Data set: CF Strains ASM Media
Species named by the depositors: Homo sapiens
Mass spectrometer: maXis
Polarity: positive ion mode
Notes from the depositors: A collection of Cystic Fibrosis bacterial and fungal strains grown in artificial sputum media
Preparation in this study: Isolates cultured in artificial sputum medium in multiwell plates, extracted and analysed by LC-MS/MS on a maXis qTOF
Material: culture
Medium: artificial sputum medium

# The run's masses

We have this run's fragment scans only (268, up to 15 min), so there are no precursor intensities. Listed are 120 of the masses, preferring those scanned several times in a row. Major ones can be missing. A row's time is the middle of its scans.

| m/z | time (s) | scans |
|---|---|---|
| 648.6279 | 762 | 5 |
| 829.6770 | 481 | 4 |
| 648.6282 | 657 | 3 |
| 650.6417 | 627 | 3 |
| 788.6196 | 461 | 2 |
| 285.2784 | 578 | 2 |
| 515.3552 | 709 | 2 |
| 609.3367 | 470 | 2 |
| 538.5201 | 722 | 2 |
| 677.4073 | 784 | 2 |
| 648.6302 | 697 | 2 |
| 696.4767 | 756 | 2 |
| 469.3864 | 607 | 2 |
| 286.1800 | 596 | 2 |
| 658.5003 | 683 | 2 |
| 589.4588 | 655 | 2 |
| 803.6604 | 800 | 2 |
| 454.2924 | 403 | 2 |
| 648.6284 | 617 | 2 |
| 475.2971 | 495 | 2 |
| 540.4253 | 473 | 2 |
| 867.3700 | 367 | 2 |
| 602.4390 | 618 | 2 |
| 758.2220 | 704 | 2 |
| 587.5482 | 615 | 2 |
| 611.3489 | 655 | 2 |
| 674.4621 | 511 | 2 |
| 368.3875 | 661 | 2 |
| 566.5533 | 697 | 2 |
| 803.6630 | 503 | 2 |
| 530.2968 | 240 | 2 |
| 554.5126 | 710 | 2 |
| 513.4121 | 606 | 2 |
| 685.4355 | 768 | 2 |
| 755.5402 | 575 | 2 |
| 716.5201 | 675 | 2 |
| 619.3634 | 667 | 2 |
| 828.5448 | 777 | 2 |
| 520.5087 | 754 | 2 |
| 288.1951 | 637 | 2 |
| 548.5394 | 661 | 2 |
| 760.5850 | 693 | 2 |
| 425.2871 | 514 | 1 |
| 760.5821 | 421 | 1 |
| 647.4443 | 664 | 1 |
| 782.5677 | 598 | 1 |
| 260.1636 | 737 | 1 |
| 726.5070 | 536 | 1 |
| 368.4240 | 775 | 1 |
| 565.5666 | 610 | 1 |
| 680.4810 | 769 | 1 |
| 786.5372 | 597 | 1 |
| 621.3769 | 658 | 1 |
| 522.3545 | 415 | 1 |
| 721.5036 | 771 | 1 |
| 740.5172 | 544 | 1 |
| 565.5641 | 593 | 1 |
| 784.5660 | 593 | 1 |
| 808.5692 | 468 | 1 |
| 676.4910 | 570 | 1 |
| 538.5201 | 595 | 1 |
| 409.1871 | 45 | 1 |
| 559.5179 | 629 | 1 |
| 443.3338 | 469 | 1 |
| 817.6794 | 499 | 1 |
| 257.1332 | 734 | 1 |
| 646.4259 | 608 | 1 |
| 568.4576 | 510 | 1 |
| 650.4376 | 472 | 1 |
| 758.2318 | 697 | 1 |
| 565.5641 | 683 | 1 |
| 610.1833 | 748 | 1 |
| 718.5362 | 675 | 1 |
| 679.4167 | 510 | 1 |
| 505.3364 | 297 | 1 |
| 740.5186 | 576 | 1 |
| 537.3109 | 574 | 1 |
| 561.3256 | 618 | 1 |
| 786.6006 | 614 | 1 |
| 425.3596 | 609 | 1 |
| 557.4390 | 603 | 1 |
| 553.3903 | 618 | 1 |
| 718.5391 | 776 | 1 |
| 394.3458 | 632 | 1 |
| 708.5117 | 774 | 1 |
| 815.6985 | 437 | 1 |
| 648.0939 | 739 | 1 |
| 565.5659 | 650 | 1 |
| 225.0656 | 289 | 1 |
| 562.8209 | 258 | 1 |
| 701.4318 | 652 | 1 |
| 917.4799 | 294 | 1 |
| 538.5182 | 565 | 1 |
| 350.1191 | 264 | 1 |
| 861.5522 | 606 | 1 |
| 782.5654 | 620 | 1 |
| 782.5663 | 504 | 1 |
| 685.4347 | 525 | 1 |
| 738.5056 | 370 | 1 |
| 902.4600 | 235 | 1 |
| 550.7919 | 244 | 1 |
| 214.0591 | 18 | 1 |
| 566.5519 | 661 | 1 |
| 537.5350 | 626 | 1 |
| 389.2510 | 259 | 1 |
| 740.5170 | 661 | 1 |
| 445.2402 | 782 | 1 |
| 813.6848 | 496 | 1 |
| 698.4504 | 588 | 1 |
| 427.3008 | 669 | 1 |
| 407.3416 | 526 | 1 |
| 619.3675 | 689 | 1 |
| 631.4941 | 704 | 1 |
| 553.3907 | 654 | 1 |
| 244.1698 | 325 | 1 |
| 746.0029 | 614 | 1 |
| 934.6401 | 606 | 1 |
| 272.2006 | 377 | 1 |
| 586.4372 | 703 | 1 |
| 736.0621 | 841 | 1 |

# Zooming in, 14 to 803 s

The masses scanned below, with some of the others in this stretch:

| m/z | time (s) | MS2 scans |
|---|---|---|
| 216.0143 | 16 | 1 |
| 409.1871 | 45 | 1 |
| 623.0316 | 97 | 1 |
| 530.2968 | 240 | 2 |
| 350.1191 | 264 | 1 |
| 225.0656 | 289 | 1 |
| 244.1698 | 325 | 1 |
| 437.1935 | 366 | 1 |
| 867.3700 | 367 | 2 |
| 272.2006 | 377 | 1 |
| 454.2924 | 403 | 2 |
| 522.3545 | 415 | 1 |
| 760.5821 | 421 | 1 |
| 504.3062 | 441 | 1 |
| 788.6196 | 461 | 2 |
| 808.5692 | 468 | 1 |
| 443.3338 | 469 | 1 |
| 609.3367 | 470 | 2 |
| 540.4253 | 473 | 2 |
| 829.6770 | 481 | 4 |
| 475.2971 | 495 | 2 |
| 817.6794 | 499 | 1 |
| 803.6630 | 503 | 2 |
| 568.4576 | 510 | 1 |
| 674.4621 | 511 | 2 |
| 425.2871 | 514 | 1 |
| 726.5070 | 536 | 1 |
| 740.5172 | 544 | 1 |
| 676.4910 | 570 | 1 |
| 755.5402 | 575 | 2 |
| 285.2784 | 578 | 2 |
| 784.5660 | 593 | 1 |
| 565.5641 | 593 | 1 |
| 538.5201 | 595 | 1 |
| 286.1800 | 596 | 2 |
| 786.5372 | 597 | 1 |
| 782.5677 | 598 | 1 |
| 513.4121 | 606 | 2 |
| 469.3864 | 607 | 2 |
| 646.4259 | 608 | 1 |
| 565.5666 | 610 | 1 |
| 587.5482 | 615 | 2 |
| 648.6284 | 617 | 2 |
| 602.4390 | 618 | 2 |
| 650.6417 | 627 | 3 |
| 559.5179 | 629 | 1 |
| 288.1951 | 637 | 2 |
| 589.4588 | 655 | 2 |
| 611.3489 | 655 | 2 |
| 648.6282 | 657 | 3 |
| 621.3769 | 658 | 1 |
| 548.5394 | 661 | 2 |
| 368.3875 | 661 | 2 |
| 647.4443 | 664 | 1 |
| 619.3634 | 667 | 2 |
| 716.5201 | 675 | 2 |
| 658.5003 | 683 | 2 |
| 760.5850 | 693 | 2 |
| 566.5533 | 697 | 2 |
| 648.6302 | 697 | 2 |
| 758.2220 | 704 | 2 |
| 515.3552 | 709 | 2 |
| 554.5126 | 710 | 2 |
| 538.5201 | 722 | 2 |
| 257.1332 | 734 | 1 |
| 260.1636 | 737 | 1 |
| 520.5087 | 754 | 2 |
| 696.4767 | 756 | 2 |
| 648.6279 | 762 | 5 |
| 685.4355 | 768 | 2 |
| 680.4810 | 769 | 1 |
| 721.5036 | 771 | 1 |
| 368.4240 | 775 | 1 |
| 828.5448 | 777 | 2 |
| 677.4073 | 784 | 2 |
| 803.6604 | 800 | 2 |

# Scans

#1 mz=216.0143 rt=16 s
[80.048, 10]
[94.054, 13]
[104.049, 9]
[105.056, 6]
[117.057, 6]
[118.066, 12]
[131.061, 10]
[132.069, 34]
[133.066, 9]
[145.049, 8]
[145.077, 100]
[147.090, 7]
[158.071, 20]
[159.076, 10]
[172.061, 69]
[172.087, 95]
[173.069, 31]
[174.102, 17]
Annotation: Formula: undetermined. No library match.

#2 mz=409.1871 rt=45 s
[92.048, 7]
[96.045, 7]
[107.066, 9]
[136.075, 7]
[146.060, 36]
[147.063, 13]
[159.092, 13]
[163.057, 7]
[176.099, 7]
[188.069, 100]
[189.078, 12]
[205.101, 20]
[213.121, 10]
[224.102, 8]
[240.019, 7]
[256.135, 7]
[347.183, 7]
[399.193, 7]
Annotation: Ion formula C22H25N4O4+; adduct and structure open. (p = 0.96). Class: Indoles and derivatives.
Peak assignments:
  256.135 C16H18NO2+
  224.102 C10H14N3O3+
  205.101 C16H13+
  189.078 C9H9N4O+
  159.092 C10H11N2+
  146.060 C9H8NO+
  136.075 C8H10NO+
  96.045 C5H6NO+
  92.048 C6H6N+

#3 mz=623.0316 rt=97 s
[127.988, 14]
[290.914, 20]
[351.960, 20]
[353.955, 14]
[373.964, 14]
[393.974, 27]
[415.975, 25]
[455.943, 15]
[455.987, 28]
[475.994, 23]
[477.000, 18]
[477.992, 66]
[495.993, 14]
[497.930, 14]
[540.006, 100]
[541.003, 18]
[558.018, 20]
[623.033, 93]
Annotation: Formula: undetermined. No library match.

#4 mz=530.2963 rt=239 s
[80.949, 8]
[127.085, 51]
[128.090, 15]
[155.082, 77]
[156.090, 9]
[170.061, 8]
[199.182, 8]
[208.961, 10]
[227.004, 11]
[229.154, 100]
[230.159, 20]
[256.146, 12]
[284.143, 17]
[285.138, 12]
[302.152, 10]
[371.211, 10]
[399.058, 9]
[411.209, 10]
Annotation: Best ion formula, uncertain: C27H40N5O6+. This scan alone may not settle the call. (p = 0.81).
Candidates for C27H39N5O6 [M+H]+, with the chance of each:
  CCC(C)C(NC(=O)C1CCCN1C(=O)C(Cc1ccccc1)NC(=O)C1CCCN1C(=O)CN)C(=O)O: 10%
  CC(C)CC(NC(=O)C1CCCN1C(=O)C(Cc1ccccc1)NC(=O)C1CCCN1C(=O)CN)C(=O)O: 5%
  other: 85%
Peak assignments:
  285.138 C20H17N2+
  284.143 C21H18N+
  256.146 C15H18N3O+
  229.154 C11H21N2O3+
  199.182 C11H23N2O+
  170.061 C11H8NO+
  155.082 C7H11N2O2+

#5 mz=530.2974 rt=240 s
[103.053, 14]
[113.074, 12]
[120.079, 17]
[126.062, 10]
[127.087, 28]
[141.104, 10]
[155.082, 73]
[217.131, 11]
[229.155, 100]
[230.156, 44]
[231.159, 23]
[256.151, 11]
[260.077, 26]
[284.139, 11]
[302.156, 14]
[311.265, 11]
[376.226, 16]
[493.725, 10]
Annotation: Best ion formula, uncertain: C27H40N5O6+. (p = 0.57).
Candidates for C27H39N5O6 [M+H]+, with the chance of each:
  CCC(C)C(NC(=O)C1CCCN1C(=O)C(Cc1ccccc1)NC(=O)C1CCCN1C(=O)CN)C(=O)O: 13%
  CC(C)CC(NC(=O)C1CCCN1C(=O)C(Cc1ccccc1)NC(=O)C1CCCN1C(=O)CN)C(=O)O: 6%
  CC=C(NC(=O)C(C)N)C(=O)NC(Cc1ccccc1)C(=O)N1CCCC1C(=O)NC(CC(C)C)C(=O)O (in silico): 5%
  other: 76%
Peak assignments:
  284.139 C16H18N3O2+
  260.077 C11H10N5O3+
  256.151 C8H22N3O6+
  229.155 C11H21N2O3+
  217.131 C8H17N4O3+
  155.082 C7H11N2O2+
  127.087 C6H11N2O+

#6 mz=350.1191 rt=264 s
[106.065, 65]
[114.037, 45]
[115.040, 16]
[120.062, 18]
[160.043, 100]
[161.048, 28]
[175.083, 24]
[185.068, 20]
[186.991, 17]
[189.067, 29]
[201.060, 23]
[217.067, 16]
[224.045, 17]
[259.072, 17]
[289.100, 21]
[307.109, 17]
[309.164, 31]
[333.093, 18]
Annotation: [M+H]+ of C16H19N3O4S; a weak lead is Ampicillin, CC1(C)SC2C(NC(=O)C(N)c3ccccc3)C(=O)N2C1C(=O)O or something close to it. (p = 0.62).
Peak assignments:
  333.093 C16H17N2O4S+
  307.109 C15H19N2O3S+
  289.100 C15H17N2O2S+
  259.072 C13H11N2O4+
  189.067 C10H9N2O2+
  160.043 C6H10NO2S+
  114.037 C5H8NS+
  106.065 C7H8N+

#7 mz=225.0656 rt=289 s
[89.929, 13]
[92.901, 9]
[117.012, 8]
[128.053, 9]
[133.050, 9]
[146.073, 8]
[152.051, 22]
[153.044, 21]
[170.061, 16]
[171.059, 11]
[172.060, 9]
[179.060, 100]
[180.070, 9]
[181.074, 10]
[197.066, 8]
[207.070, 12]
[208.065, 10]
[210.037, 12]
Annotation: C13H9N2O2+; most likely C13H8N2O2 as [M+H]+. No structure assigned. (p = 0.96).
Candidates for C13H8N2O2 [M+H]+, with the chance of each:
  phenazine-1-carboxylic acid, O=C(O)c1cccc2nc3ccccc3nc12: 44%
  other: 56%
Peak assignments:
  179.060 C12H7N2+
  170.061 C11H8NO+
  152.051 C11H6N+

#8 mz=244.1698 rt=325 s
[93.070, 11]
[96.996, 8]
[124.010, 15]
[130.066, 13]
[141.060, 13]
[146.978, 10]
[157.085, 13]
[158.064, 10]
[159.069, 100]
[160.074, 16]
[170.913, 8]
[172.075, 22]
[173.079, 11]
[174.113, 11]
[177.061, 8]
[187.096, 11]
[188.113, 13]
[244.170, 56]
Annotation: C16H22NO+; most likely C16H21NO as [M+H]+. No structure assigned. (p = 0.92). Class: Quinolines and derivatives.
Candidates for C16H21NO [M+H]+, with the chance of each:
  HHQ, CCCCCCCc1cc(=O)c2ccccc2[nH]1: 17%
  2-(5-methylhexyl)-1H-quinolin-4-one, CC(C)CCCCc1cc(=O)c2ccccc2[nH]1: 7%
  other: 76%
Peak assignments:
  244.170 C16H22NO+ precursor
  172.075 C11H10NO+
  130.066 C9H8N+
  93.070 C7H9+

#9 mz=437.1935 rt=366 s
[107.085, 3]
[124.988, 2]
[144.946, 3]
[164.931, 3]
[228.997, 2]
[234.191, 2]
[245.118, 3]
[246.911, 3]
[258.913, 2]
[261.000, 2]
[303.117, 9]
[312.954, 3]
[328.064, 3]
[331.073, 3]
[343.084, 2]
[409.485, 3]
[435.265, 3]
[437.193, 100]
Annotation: Best ion formula, uncertain: C24H30NaO6+. This scan alone may not settle the call.

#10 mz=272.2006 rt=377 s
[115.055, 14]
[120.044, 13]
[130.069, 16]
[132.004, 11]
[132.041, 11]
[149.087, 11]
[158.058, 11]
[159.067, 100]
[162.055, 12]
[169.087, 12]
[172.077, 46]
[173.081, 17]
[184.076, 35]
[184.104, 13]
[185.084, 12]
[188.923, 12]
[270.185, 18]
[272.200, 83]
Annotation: Fragments with one fitting formula: 115.055 C9H7+. Formula: undetermined. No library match.

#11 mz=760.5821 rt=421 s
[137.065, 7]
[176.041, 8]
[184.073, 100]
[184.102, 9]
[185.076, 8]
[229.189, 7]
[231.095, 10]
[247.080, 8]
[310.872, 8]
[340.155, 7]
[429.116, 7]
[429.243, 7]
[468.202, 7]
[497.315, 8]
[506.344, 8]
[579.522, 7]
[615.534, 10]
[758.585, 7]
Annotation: Likely the lipid PC 34:1 (C42H82NO8P, [M+H]+). (p = 0.74).
Peak assignments:
  615.534 C40H71O4+
  184.073 C5H15NO4P+

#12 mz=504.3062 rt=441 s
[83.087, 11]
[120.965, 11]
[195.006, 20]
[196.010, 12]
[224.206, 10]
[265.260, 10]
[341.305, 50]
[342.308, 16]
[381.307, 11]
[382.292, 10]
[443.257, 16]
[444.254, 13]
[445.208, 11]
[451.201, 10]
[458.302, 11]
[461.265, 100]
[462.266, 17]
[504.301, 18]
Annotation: Tentatively the lipid LPE 18:0 (C23H48NO7P, [M+Na]+). (p = 0.64).
Peak assignments:
  504.301 C23H48NNaO7P+ precursor
  461.265 C21H43NaO7P+
  458.302 C22H46NNaO5P+
  443.257 C21H41NaO6P+
  382.292 C20H41NNaO4+
  341.305 C21H41O3+

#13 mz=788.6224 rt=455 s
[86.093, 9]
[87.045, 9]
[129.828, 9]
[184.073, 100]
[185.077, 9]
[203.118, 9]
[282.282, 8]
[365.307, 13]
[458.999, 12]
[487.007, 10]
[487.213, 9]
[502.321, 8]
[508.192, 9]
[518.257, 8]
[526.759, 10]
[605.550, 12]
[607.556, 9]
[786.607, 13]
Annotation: C44H87NO8P+; most likely C44H86NO8P as [M+H]+. No structure assigned. (p = 0.75). Class: Glycerophospholipids. This scan alone may not settle the call.
Peak assignments:
  605.550 C39H73O4+
  365.307 C23H41O3+
  282.282 C18H36NO+
  184.073 C5H15NO4P+
  87.045 C4H7O2+

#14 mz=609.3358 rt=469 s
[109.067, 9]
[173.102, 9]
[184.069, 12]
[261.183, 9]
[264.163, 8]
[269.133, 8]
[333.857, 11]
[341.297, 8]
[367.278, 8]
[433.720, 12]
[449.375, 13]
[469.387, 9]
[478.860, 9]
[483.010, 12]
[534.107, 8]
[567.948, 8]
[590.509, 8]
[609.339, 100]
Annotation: Best ion formula, uncertain: C34H50NaO8+. This ion alone may not settle the call.

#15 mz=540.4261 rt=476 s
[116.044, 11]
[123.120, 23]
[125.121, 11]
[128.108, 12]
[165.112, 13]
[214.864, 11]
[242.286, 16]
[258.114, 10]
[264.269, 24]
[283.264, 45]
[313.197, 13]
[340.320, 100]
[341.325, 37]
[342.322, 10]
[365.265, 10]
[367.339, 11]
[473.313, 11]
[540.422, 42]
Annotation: Best ion formula, uncertain: C31H58NO6+. (p = 0.72).
Peak assignments:
  540.422 C31H58NO6+ precursor
  340.320 C21H42NO2+
  283.264 C18H35O2+
  264.269 C18H34N+
  242.286 C16H36N+
  165.112 C7H17O4+
  128.108 C7H14NO+

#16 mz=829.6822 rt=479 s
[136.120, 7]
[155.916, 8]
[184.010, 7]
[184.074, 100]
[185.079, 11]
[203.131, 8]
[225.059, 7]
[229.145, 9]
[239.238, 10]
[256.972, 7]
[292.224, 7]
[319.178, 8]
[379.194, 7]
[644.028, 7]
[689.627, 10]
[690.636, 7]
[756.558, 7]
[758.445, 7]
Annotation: Best ion formula, uncertain: C47H94N2O7P+. (p = 0.57).
Peak assignments:
  239.238 C16H31O+

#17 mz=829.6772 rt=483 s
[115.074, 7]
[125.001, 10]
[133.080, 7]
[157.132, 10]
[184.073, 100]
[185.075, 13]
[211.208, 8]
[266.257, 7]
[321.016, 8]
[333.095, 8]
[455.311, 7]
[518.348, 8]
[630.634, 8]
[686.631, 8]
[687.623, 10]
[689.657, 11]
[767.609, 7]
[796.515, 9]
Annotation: Best ion formula, uncertain: C47H94N2O7P+. (p = 0.74).
Peak assignments:
  767.609 C44H84N2O6P+
  184.073 C5H15NO4P+
  115.074 C6H11O2+

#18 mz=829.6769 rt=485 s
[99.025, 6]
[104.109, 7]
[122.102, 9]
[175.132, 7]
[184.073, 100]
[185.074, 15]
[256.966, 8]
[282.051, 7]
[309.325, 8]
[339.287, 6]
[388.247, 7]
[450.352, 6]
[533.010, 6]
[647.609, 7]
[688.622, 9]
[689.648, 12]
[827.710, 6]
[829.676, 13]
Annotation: Best ion formula, uncertain: C47H94N2O7P+. (p = 0.70).
Peak assignments:
  829.676 C47H94N2O7P+ precursor
  688.622 C44H82NO4+
  339.287 C21H39O3+
  309.325 C20H41N2+
  184.073 C5H15NO4P+
  175.132 C9H19O3+

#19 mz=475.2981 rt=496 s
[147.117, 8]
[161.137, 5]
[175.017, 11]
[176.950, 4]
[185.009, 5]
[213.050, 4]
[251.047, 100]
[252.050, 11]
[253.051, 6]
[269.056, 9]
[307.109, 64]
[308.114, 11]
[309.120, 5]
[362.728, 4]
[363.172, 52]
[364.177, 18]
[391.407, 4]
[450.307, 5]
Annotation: Tentatively bis(2,4-ditert-butylphenyl) hydrogen phosphate, CC(C)(C)c1ccc(OP(=O)(O)Oc2ccc(C(C)(C)C)cc2C(C)(C)C)c(C(C)(C)C)c1 (C28H43O4P, [M+H]+). (p = 0.67). Class: Organic phosphoric acids and derivatives.
Candidates for C28H43O4P [M+H]+, with the chance of each:
  bis(2,4-ditert-butylphenyl) hydrogen phosphate, CC(C)(C)c1ccc(OP(=O)(O)Oc2ccc(C(C)(C)C)cc2C(C)(C)C)c(C(C)(C)C)c1: 67%
  other: 33%
Peak assignments:
  363.172 C20H28O4P+
  307.109 C16H20O4P+
  147.117 C11H15+

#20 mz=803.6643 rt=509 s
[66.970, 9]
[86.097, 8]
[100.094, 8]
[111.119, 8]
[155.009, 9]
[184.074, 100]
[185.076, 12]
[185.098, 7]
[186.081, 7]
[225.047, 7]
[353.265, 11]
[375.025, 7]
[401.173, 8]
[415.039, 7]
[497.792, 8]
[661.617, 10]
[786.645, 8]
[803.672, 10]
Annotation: Best ion formula, uncertain: C45H92N2O7P+. (p = 0.81).
Peak assignments:
  803.672 C45H92N2O7P+ precursor
  155.009 C5H3N2O4+
  86.097 C5H12N+

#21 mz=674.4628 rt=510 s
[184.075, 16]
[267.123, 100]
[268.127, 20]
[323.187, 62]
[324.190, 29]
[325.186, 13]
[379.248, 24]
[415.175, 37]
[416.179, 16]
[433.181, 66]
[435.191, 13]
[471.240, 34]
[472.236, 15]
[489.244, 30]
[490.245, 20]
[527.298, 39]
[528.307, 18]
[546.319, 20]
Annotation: Likely CC(C)(C)c1cc(CCC(=O)OCC(CO)(CO)COC(=O)CCc2cc(C(C)(C)C)c(O)c(C(C)(C)C)c2)cc(C(C)(C)C)c1O (C39H60O8, [M+NH4]+). (p = 0.74).
Candidates for C39H60O8 [M+NH4]+, with the chance of each:
  CC(C)(C)c1cc(CCC(=O)OCC(CO)(CO)COC(=O)CCc2cc(C(C)(C)C)c(O)c(C(C)(C)C)c2)cc(C(C)(C)C)c1O: 74%
  other: 26%
Peak assignments:
  490.245 C26H36NO8+
  379.248 C22H35O5+
  325.186 C14H29O8+
  323.187 C18H27O5+
  267.123 C14H19O5+

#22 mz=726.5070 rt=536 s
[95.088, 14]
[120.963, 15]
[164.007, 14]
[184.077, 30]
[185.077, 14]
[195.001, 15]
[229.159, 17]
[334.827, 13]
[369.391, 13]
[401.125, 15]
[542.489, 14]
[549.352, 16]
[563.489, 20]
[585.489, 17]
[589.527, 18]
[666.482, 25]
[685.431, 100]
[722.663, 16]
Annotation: Best ion formula, uncertain: C40H73NO8P+.

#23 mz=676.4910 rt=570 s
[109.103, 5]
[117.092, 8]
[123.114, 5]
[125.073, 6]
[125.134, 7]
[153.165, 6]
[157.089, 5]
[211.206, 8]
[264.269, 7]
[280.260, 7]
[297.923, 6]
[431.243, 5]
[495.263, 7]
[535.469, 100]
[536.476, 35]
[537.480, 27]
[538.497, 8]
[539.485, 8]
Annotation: Level 3: PE 31:1 | C36H70NO8P | [M+H]+. Sum composition; the individual chains are not resolved.
Peak assignments:
  535.469 C34H63O4+
  264.269 C18H34N+
  211.206 C14H27O+
  117.092 C6H13O2+

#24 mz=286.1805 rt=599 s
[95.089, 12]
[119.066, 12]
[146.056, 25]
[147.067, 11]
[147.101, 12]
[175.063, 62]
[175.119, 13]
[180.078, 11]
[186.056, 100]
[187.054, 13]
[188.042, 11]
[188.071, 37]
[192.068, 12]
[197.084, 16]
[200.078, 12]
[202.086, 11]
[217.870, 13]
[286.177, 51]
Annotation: Tentative formulas, best first: C18H24NO2+ 0.68. The first would be C18H23NO2 as [M+H]+. Assuming C18H24NO2+: assigned ions: 202.086 C12H12NO2+, 188.071 C11H10NO2+, 186.056 C11H8NO2+. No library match.

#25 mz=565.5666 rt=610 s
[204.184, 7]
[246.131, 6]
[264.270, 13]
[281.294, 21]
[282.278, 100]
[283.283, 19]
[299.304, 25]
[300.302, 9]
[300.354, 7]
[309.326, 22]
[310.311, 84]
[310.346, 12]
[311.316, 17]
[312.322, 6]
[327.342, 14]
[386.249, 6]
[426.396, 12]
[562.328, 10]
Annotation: [M+H]+ of C36H72N2O2; a weak lead is N-[2-(hexadecanoylamino)ethyl]octadecanamide, CCCCCCCCCCCCCCCCCC(=O)NCCNC(=O)CCCCCCCCCCCCCCC or something close to it. (p = 0.69).
Peak assignments:
  310.346 C21H44N+
  310.311 C20H40NO+
  309.326 C20H41N2+
  299.304 C18H39N2O+
  282.278 C18H36NO+
  281.294 C18H37N2+
  264.270 C18H34N+

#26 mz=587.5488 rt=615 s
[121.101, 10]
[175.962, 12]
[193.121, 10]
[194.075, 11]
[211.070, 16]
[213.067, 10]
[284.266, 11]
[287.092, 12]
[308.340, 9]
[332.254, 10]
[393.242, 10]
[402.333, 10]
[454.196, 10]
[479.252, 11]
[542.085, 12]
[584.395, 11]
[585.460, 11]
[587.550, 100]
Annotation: Elutes with scan 25, and the two masses fit one molecule, C36H72N2O2, as [M+H]+ there and [M+Na]+ here. So this ion is probably C36H72N2NaO2+.

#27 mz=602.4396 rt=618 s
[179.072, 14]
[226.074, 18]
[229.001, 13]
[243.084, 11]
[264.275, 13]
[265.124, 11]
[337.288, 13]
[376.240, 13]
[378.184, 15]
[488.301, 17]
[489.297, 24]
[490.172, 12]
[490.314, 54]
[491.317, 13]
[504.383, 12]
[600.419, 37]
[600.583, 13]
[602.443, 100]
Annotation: Best ion formula, uncertain: C34H61NNaO6+. This scan alone may not settle the call. (p = 0.71).
Peak assignments:
  602.443 C34H61NNaO6+ precursor
  490.314 C26H45NNaO6+
  488.301 C26H43NNaO6+
  265.124 C18H17O2+
  179.072 C10H11O3+

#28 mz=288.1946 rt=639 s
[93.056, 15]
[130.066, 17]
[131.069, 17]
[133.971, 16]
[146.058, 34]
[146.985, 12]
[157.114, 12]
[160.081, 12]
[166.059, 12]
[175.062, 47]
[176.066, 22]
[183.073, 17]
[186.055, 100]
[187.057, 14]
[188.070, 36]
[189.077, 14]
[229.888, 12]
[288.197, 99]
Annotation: Best ion formula, uncertain: C18H26NO2+. Much of the strong signal is not assigned to this ion.

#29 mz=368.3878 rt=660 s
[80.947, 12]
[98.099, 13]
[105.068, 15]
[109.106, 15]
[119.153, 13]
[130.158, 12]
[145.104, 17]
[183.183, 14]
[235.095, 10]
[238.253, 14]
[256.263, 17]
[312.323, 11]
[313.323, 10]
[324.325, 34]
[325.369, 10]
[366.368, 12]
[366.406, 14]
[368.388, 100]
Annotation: Best ion formula, uncertain: C24H50NO+. This scan alone may not settle the call.

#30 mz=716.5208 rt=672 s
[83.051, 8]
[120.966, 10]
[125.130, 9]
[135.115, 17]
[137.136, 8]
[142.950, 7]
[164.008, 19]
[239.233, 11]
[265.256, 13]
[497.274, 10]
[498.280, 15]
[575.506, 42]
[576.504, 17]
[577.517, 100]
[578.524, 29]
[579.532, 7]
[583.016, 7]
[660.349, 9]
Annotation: Best ion formula, uncertain: C39H75NO8P+. (p = 0.89). Class: Glycerophospholipids.
Peak assignments:
  579.532 C37H71O4+
  577.517 C37H69O4+
  575.506 C37H67O4+

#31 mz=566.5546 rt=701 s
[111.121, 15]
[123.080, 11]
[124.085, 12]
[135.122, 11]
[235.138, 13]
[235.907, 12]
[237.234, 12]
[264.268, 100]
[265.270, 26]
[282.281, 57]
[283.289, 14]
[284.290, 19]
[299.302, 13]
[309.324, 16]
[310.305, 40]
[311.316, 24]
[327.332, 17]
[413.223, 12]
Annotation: Tentatively the lipid Cer 36:1;O2 (C36H71NO3, [M+H]+).

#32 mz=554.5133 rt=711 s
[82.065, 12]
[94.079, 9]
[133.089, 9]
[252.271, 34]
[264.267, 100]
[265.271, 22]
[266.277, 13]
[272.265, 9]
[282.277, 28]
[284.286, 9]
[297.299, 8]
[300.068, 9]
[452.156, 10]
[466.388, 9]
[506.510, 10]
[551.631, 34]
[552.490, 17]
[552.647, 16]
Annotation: Likely the lipid Cer 34:1;O3 (C34H67NO4, [M+H]+). (p = 0.74).
Peak assignments:
  282.277 C18H36NO+
  264.267 C18H34N+
  82.065 C5H8N+

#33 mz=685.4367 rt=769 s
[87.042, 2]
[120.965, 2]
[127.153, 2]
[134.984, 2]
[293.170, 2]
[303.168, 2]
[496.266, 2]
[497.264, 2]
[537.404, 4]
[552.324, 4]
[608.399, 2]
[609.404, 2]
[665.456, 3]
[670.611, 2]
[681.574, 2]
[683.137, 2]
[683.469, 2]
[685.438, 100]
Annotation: Ion formula C42H63NaO4P+; adduct and structure open. This ion alone may not settle the call.

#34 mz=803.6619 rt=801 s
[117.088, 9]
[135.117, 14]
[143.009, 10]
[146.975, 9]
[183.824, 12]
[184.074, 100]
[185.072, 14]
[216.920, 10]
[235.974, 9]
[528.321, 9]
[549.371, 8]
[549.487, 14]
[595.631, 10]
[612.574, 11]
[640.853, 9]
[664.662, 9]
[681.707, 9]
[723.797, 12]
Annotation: Tentatively the lipid SM 40:0;O4 (C45H93N2O8P, [M+H-H2O]+). This scan alone may not settle the call. (p = 0.69).
Peak assignments:
  664.662 C43H86NO3+
  549.371 C27H54N2O7P+
  184.074 C5H15NO4P+
  135.117 C10H15+

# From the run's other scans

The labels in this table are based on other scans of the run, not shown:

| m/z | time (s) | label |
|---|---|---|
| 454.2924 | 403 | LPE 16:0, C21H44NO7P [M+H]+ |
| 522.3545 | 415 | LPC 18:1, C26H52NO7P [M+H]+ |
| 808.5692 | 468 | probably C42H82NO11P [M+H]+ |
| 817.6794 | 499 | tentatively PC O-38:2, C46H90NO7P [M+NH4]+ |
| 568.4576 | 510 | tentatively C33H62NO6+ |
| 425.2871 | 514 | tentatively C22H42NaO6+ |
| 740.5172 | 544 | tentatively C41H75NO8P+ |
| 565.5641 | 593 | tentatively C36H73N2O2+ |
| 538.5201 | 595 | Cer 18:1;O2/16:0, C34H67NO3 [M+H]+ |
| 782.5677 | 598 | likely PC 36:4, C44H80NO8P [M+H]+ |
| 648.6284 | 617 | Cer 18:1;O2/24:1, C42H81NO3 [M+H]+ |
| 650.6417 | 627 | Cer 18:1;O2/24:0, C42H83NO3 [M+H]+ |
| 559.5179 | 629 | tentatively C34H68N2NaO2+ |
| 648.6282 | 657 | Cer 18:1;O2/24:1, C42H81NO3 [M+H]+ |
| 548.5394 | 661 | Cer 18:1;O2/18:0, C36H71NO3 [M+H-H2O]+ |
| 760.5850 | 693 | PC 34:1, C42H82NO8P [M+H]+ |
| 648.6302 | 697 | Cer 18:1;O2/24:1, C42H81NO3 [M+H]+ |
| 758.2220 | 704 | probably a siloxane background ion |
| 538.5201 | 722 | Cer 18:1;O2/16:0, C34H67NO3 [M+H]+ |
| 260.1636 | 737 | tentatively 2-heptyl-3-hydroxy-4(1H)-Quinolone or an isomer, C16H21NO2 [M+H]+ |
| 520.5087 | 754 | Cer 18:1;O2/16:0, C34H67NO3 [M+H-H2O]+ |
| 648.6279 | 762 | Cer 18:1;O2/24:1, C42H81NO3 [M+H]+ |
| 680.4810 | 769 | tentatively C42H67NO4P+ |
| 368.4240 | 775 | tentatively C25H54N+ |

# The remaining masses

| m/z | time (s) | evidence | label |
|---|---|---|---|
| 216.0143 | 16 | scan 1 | unlabelled |
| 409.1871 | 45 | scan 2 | C22H25N4O4+ |
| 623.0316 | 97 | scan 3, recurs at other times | unlabelled (perhaps background, or a peak's tail) |
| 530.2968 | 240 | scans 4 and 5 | tentatively C27H40N5O6+ |
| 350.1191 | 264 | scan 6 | tentatively Ampicillin or an isomer, C16H19N3O4S [M+H]+ |
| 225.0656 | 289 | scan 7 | probably C13H8N2O2 [M+H]+ |
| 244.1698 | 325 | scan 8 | probably C16H21NO [M+H]+ |
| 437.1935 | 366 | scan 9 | tentatively C24H30NaO6+ |
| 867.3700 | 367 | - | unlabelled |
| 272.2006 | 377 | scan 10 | unlabelled |
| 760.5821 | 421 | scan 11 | likely PC 34:1, C42H82NO8P [M+H]+ |
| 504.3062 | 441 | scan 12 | tentatively LPE 18:0, C23H48NO7P [M+Na]+ |
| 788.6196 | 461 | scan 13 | probably C44H86NO8P [M+H]+ |
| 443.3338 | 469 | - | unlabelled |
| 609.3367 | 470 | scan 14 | tentatively C34H50NaO8+ |
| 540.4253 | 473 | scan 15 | tentatively C31H58NO6+ |
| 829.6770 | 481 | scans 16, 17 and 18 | tentatively C47H94N2O7P+ |
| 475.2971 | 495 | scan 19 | tentatively bis(2,4-ditert-butylphenyl) hydrogen phosphate, C28H43O4P [M+H]+, usually a lab contaminant |
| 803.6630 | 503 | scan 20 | tentatively C45H92N2O7P+ |
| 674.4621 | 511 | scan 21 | likely CC(C)(C)c1cc(CCC(=O)OCC(CO)(CO)COC(=O)CCc2cc(C(C)(C)C)c(O)c(C(C)(C)C)c2)cc(C(C)(C)C)c1O, C39H60O8 [M+NH4]+, usually a lab contaminant |
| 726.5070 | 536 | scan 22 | tentatively C40H73NO8P+ |
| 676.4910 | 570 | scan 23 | PE 31:1, C36H70NO8P [M+H]+ |
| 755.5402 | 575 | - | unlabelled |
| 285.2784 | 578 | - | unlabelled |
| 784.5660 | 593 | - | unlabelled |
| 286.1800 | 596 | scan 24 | unlabelled |
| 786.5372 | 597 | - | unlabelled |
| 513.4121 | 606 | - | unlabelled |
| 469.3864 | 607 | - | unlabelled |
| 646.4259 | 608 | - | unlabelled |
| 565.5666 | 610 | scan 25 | tentatively N-[2-(hexadecanoylamino)ethyl]octadecanamide or an isomer, C36H72N2O2 [M+H]+, usually a lab contaminant |
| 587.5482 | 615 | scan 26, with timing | probably [M+Na]+ of the molecule that gives 565.5666 (tentatively N-[2-(hexadecanoylamino)ethyl]octadecanamide or an isomer), usually a lab contaminant |
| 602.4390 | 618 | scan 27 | tentatively C34H61NNaO6+ |
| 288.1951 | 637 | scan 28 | tentatively C18H26NO2+ (the spectrum may be mixed) |
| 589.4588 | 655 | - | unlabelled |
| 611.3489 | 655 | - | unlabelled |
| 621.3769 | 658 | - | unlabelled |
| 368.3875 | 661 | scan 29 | tentatively C24H50NO+ |
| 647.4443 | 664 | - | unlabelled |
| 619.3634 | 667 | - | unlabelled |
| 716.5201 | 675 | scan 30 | tentatively C39H75NO8P+ |
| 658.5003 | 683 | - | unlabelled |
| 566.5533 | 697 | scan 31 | tentatively Cer 36:1;O2, C36H71NO3 [M+H]+ |
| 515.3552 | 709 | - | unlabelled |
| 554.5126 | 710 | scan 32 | likely Cer 34:1;O3, C34H67NO4 [M+H]+ |
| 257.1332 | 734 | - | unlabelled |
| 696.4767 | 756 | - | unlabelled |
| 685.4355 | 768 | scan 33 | probably C42H63NaO4P+ |
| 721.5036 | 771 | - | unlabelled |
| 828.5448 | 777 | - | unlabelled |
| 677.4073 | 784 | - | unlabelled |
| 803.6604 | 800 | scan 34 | tentatively SM 40:0;O4, C45H93N2O8P [M+H-H2O]+ |

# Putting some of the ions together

- At 610 s, 2 masses probably come from one molecule, tentatively N-[2-(hexadecanoylamino)ethyl]octadecanamide or an isomer (C36H72N2O2), usually a lab contaminant: 565.5666 [M+H]+ and 587.5482 [M+Na]+.